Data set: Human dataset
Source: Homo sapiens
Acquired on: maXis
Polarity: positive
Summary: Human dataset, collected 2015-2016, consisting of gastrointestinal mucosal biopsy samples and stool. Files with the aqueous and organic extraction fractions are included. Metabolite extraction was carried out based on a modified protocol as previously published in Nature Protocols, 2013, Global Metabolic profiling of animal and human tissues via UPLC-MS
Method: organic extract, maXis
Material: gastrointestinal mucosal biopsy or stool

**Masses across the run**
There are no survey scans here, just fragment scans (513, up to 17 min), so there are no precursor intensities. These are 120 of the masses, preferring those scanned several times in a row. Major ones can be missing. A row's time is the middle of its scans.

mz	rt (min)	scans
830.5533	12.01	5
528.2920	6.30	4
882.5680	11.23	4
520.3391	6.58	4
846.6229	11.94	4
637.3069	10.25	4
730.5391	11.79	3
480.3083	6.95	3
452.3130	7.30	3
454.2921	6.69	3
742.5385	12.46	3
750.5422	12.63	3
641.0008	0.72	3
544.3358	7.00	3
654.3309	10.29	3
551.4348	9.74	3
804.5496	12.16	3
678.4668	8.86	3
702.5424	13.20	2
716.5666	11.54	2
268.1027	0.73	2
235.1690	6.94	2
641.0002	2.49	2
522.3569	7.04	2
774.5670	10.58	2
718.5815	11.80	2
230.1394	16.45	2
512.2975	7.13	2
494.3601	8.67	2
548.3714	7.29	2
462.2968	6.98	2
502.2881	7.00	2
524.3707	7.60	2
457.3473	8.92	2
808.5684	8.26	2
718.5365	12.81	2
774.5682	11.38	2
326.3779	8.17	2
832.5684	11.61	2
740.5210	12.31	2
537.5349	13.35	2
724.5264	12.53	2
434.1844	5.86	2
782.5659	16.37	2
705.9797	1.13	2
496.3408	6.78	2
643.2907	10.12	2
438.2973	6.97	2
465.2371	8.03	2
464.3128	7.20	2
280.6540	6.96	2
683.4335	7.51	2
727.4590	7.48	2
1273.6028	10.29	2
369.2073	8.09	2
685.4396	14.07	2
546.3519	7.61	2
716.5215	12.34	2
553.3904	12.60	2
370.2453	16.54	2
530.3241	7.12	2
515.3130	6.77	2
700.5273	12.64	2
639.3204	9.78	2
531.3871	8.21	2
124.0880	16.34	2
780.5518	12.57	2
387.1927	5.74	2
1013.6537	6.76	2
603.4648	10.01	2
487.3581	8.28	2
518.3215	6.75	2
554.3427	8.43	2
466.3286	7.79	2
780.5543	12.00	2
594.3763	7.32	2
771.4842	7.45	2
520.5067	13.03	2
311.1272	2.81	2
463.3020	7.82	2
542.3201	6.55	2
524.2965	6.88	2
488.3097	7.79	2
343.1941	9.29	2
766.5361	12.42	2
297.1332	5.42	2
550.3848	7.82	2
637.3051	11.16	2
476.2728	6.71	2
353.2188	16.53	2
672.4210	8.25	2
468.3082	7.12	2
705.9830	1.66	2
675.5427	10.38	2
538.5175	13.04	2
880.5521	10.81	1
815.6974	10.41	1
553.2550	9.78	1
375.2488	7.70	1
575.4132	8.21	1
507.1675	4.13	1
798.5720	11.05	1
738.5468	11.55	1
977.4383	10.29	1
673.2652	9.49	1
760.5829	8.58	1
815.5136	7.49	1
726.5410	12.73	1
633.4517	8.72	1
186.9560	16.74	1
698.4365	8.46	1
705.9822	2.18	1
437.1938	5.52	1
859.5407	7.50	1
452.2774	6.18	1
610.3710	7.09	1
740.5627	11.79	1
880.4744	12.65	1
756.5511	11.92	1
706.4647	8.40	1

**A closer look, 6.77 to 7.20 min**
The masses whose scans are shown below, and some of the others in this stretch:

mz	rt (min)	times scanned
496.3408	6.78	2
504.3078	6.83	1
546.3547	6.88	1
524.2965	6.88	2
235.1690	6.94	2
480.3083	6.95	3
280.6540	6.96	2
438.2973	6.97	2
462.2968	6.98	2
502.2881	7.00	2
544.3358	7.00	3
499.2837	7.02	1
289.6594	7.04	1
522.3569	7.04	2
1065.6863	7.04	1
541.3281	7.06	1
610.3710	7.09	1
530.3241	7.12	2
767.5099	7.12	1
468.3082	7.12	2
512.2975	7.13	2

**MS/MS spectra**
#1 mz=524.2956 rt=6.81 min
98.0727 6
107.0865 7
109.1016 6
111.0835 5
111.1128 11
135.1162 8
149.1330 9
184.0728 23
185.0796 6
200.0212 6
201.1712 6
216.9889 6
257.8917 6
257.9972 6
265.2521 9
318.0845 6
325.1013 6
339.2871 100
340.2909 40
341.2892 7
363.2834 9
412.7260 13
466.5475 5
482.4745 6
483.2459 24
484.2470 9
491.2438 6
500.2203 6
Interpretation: Ion C24H47NO9P+, likely [M+H]+ of C24H46NO9P; structure open. Likely class: Glycerophospholipids.
Annotated peaks:
  339.2871: C21H39O3+
  325.1013: C12H22O8P+
  265.2521: C18H33O+
  216.9889: C7H6O6P+
  185.0796: C9H13O4+
  149.1330: C11H17+
  135.1162: C10H15+
  109.1016: C8H13+
  107.0865: C8H11+

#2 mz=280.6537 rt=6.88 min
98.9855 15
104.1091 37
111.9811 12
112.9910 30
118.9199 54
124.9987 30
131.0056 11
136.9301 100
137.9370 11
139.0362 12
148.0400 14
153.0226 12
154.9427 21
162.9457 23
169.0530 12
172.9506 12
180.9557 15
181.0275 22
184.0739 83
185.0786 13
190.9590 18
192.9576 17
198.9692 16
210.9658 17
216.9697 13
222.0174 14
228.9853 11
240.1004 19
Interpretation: Reads as inorganic or metal-containing ion.

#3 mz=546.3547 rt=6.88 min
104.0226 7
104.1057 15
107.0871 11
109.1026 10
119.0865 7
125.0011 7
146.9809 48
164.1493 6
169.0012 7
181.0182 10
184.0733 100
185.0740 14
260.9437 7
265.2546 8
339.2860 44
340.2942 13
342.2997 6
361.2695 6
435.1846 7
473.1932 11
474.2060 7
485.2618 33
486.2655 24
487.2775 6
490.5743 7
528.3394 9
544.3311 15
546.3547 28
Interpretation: Ion C28H53NO7P+, likely [M+H]+ of C28H52NO7P; structure open.
Annotated peaks:
  546.3547: C28H53NO7P+ (precursor)
  528.3394: C28H51NO6P+ (loss of H2O)
  487.2775: C25H44O7P+ (loss of C3H9N)
  342.2997: C20H40NO3+
  339.2860: C21H39O3+
  119.0865: C9H11+
  104.1057: C5H14NO+

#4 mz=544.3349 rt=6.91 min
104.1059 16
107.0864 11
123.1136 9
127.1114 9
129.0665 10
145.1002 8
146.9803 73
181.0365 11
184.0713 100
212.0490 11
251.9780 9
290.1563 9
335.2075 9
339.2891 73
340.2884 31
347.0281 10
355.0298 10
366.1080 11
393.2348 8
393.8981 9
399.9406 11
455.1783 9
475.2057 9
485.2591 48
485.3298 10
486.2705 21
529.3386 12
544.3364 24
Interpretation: The ion is C26H52NNaO7P+. This scan alone may not settle the call.
Annotated peaks:
  544.3364: C26H52NNaO7P+ (precursor)
  485.2591: C23H43NaO7P+ (loss of C3H9N)
  393.2348: C17H39NaO6P+
  339.2891: C21H39O3+
  146.9803: C2H5NaO4P+
  145.1002: C11H13+
  127.1114: C8H15O+
  107.0864: C8H11+
  104.1059: C5H14NO+

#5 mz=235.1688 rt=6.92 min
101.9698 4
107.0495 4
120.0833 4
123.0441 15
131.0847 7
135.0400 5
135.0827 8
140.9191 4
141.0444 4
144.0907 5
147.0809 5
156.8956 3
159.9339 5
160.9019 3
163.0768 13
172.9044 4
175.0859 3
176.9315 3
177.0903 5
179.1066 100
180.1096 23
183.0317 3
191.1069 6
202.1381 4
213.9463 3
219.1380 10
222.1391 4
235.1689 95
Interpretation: Ion C15H23O2+, likely [M+H]+ of C15H22O2; structure open.
Annotated peaks:
  235.1689: C15H23O2+ (precursor)
  219.1380: C14H19O2+ (loss of CH4)
  191.1069: C12H15O2+ (loss of C3H8)
  179.1066: C11H15O2+ (loss of C4H8)
  177.0903: C11H13O2+ (loss of C4H10)
  147.0809: C10H11O+ (loss of C5H12O)
  131.0847: C10H11+
  123.0441: C7H7O2+
  107.0495: C7H7O+

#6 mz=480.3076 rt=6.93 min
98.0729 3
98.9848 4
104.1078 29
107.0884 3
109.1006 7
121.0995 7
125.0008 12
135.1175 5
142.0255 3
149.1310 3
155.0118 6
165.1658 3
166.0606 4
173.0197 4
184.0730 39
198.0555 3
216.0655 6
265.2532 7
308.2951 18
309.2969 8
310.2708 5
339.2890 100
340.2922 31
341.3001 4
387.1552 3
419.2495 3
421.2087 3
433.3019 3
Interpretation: The ion is C23H47NO7P+.
Annotated peaks:
  339.2890: C21H39O3+
  310.2708: C19H36NO2+
  308.2951: C20H38NO+
  265.2532: C18H33O+
  135.1175: C10H15+
  125.0008: C2H6O4P+
  121.0995: C9H13+
  109.1006: C8H13+
  104.1078: C5H14NO+

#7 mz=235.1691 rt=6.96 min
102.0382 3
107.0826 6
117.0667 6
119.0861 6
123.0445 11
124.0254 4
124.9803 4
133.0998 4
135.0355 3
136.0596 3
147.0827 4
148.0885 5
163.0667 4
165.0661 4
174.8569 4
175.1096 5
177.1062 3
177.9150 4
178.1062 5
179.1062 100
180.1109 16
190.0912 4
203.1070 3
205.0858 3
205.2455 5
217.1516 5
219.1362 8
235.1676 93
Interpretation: Ion C15H23O2+, likely [M+H]+ of C15H22O2; structure open. This scan alone may not settle the call.
Annotated peaks:
  235.1676: C15H23O2+ (precursor)
  219.1362: C14H19O2+ (loss of CH4)
  179.1062: C11H15O2+ (loss of C4H8)
  133.0998: C10H13+
  123.0445: C7H7O2+
  119.0861: C9H11+

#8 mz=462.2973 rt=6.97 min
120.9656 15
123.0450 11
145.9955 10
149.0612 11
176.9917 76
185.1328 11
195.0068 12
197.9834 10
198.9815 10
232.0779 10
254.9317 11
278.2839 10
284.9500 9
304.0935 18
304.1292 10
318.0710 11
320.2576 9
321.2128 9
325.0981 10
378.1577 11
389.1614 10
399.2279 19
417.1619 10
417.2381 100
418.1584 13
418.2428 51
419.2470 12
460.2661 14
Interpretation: The ion is C23H45NO6P+. This ion alone may not settle the call. Some main peaks are unassigned, so the spectrum may be mixed.

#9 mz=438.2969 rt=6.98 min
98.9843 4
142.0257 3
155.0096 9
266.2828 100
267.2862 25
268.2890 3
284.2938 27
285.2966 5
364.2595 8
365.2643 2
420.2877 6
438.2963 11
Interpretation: [M+H]+ of C21H44NO6P. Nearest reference: LPE O-16:1; the fit is partial.
Annotated peaks:
  438.2963: C21H45NO6P+ (precursor)
  420.2877: C21H43NO5P+ (loss of H2O)
  364.2595: C18H39NO4P+ (loss of C3H6O2)
  284.2938: C18H38NO+
  266.2828: C18H36N+
  155.0096: C3H8O5P+
  142.0257: C2H9NO4P+
  98.9843: H4O4P+

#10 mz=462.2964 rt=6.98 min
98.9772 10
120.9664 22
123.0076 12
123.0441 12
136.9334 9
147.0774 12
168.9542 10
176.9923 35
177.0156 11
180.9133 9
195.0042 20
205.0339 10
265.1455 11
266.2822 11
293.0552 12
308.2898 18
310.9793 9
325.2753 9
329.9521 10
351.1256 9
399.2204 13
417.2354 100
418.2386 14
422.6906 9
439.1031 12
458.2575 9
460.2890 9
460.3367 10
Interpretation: The ion is C23H45NO6P+. This ion alone may not settle the call.

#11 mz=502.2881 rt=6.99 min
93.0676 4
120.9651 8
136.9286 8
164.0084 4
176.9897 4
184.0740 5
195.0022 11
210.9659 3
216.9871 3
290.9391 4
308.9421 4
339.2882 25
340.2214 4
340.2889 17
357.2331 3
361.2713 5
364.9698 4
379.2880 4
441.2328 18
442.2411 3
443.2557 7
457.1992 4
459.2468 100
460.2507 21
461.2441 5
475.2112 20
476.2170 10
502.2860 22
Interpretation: The ion is C23H46NNaO7P+.
Annotated peaks:
  502.2860: C23H46NNaO7P+ (precursor)
  459.2468: C21H41NaO7P+ (loss of C2H5N)
  441.2328: C21H39NaO6P+ (loss of C2H7NO)
  361.2713: C21H38NaO3+
  195.0022: C3H9NaO6P+

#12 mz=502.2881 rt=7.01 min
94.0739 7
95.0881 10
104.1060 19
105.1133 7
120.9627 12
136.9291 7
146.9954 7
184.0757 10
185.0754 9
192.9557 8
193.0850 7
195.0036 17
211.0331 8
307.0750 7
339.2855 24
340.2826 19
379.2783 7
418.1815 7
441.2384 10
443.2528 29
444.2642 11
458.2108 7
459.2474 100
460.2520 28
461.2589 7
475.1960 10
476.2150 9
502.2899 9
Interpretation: Tentatively the lipid LPE 18:1 (C23H46NO7P, [M+Na]+).
Annotated peaks:
  502.2899: C23H46NNaO7P+ (precursor)
  461.2589: C21H43NaO7P+ (loss of C2H3N)
  459.2474: C21H41NaO7P+ (loss of C2H5N)
  441.2384: C21H39NaO6P+ (loss of C2H7NO)
  379.2783: C21H40NaO4+
  211.0331: C4H13NaO6P+
  193.0850: C11H13O3+
  104.1060: C5H14NO+

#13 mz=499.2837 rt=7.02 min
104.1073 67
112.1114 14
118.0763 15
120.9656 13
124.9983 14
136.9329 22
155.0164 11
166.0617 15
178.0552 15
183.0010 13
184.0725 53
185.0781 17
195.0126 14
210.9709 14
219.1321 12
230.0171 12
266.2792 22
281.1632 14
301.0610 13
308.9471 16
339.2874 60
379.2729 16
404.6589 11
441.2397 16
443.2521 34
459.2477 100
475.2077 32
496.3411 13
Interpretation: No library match. Formula: undetermined. Low-mass fragments fit 112.1114 C7H14N+, 104.1073 C5H14NO+.

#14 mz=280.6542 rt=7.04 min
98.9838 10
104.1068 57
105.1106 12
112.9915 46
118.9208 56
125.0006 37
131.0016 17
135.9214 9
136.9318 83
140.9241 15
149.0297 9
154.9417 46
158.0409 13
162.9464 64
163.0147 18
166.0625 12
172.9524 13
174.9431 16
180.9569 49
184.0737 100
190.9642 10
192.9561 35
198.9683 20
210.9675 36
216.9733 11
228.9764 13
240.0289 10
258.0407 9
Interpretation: Reads as inorganic or metal-containing ion. This scan alone may not settle the call.

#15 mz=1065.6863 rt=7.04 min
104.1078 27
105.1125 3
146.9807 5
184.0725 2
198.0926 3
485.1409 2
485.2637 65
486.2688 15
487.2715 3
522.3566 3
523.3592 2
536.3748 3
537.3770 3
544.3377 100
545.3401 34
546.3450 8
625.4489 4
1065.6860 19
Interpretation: The ion is C52H104N2NaO14P2+. Some main peaks are unassigned, so the spectrum may be mixed.

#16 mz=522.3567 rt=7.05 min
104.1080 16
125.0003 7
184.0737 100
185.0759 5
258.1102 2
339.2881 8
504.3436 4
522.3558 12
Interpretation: lysophosphatidylcholine; LPC 18:1; C26H52NO7P; [M+H]+.
Annotated peaks:
  522.3558: C26H53NO7P+ (precursor)
  339.2881: C21H39O3+
  125.0003: C2H6O4P+
  104.1080: C5H14NO+

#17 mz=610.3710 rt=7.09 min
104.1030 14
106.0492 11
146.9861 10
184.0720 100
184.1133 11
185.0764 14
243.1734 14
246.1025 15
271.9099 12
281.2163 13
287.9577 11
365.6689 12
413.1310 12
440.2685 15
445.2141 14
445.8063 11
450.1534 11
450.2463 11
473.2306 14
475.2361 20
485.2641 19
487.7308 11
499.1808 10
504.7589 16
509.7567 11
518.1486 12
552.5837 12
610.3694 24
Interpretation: Tentative composition C29H57NO10P+. Some main peaks are unassigned, so the spectrum may be mixed.

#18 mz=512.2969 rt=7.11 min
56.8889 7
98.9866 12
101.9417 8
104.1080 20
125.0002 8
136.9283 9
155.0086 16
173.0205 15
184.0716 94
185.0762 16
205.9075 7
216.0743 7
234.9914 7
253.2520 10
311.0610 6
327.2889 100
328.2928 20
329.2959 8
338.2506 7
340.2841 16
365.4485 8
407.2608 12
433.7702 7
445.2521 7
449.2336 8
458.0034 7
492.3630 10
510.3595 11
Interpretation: Probably LPS 17:0, C23H46NO9P, as [M+H]+.
Annotated peaks:
  445.2521: C19H42O9P+ (loss of C4H5N)
  340.2841: C20H38NO3+
  338.2506: C16H36NO6+
  327.2889: C20H39O3+
  253.2520: C17H33O+
  173.0205: C3H10O6P+
  155.0086: C3H8O5P+
  125.0002: C2H6O4P+
  104.1080: C5H14NO+

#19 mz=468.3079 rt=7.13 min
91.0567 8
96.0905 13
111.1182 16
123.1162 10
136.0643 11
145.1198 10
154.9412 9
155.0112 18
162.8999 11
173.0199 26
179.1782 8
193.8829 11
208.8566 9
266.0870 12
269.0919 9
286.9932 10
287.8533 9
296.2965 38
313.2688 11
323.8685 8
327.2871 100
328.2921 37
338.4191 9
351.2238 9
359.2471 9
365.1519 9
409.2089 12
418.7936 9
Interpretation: Tentative composition C22H47NO7P+.
Annotated peaks:
  327.2871: C20H39O3+
  296.2965: C19H38NO+
  179.1782: C13H23+
  173.0199: C3H10O6P+
  123.1162: C9H15+

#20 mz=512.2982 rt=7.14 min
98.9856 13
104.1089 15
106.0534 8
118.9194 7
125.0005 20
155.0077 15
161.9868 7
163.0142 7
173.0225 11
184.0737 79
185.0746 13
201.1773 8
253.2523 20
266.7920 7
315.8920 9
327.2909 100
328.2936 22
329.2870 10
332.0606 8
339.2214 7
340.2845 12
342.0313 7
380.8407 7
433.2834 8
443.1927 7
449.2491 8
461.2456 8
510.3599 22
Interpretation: Probably LPS 17:0, C23H46NO9P, as [M+H]+.
Annotated peaks:
  340.2845: C20H38NO3+
  327.2909: C20H39O3+
  253.2523: C17H33O+
  163.0142: C5H8O4P+
  125.0005: C2H6O4P+

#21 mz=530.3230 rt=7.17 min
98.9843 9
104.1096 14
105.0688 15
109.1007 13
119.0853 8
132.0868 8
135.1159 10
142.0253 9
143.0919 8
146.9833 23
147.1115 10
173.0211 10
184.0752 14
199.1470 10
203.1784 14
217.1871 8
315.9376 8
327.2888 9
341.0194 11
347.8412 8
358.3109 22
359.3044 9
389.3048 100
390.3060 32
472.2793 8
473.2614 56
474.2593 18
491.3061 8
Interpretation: The ion is C27H49NO7P+.
Annotated peaks:
  474.2593: C23H41NO7P+ (loss of C4H8)
  473.2614: C24H42O7P+ (loss of C3H7N)
  472.2793: C24H43NO6P+ (loss of C3H6O)
  389.3048: C25H41O3+
  358.3109: C24H40NO+
  327.2888: C20H39O3+
  203.1784: C15H23+
  199.1470: C15H19+
  173.0211: C3H10O6P+
  146.9833: C4H4O4P+
  142.0253: C2H9NO4P+
  135.1159: C10H15+
  119.0853: C9H11+
  109.1007: C8H13+
  105.0688: C8H9+
  98.9843: H4O4P+

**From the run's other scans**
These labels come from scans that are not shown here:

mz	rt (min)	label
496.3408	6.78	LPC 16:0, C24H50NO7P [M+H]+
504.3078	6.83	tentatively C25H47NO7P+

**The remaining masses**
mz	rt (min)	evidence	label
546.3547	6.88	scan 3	probably C28H52NO7P [M+H]+
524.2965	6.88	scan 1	probably C24H46NO9P [M+H]+
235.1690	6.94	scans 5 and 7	probably C15H22O2 [M+H]+
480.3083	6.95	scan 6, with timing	probably [M+H]+ of the molecule that gives 502.2881 (tentatively LPE 18:1)
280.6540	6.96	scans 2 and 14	probably an inorganic or metal-containing ion
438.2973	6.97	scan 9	tentatively LPE O-16:1 or an isomer, C21H44NO6P [M+H]+
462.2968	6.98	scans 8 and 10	probably C23H45NO6P+ (the spectrum may be mixed)
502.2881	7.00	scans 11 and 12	tentatively LPE 18:1, C23H46NO7P [M+Na]+
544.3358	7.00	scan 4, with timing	probably [M+Na]+ of the molecule that gives 522.3569 (LPC 18:1)
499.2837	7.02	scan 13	unlabelled
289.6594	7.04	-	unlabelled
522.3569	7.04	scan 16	LPC 18:1, C26H52NO7P [M+H]+
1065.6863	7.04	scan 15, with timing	probably [2M+Na]+ of the molecule that gives 522.3569 (LPC 18:1)
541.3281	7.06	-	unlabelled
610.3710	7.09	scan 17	tentatively C29H57NO10P+ (the spectrum may be mixed)
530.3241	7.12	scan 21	C27H49NO7P+
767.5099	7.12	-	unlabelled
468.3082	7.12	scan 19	tentatively C22H47NO7P+
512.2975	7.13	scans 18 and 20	likely LPS 17:0, C23H46NO9P [M+H]+

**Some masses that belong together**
- At 7.00 min, 2 masses probably come from one molecule, tentatively LPE 18:1 (C23H46NO7P): 502.2881 [M+Na]+ and 480.3083 [M+H]+.
- At 7.04 min, 3 masses probably come from one molecule, LPC 18:1 (C26H52NO7P): 522.3569 [M+H]+, 544.3358 [M+Na]+ and 1065.6863 [2M+Na]+.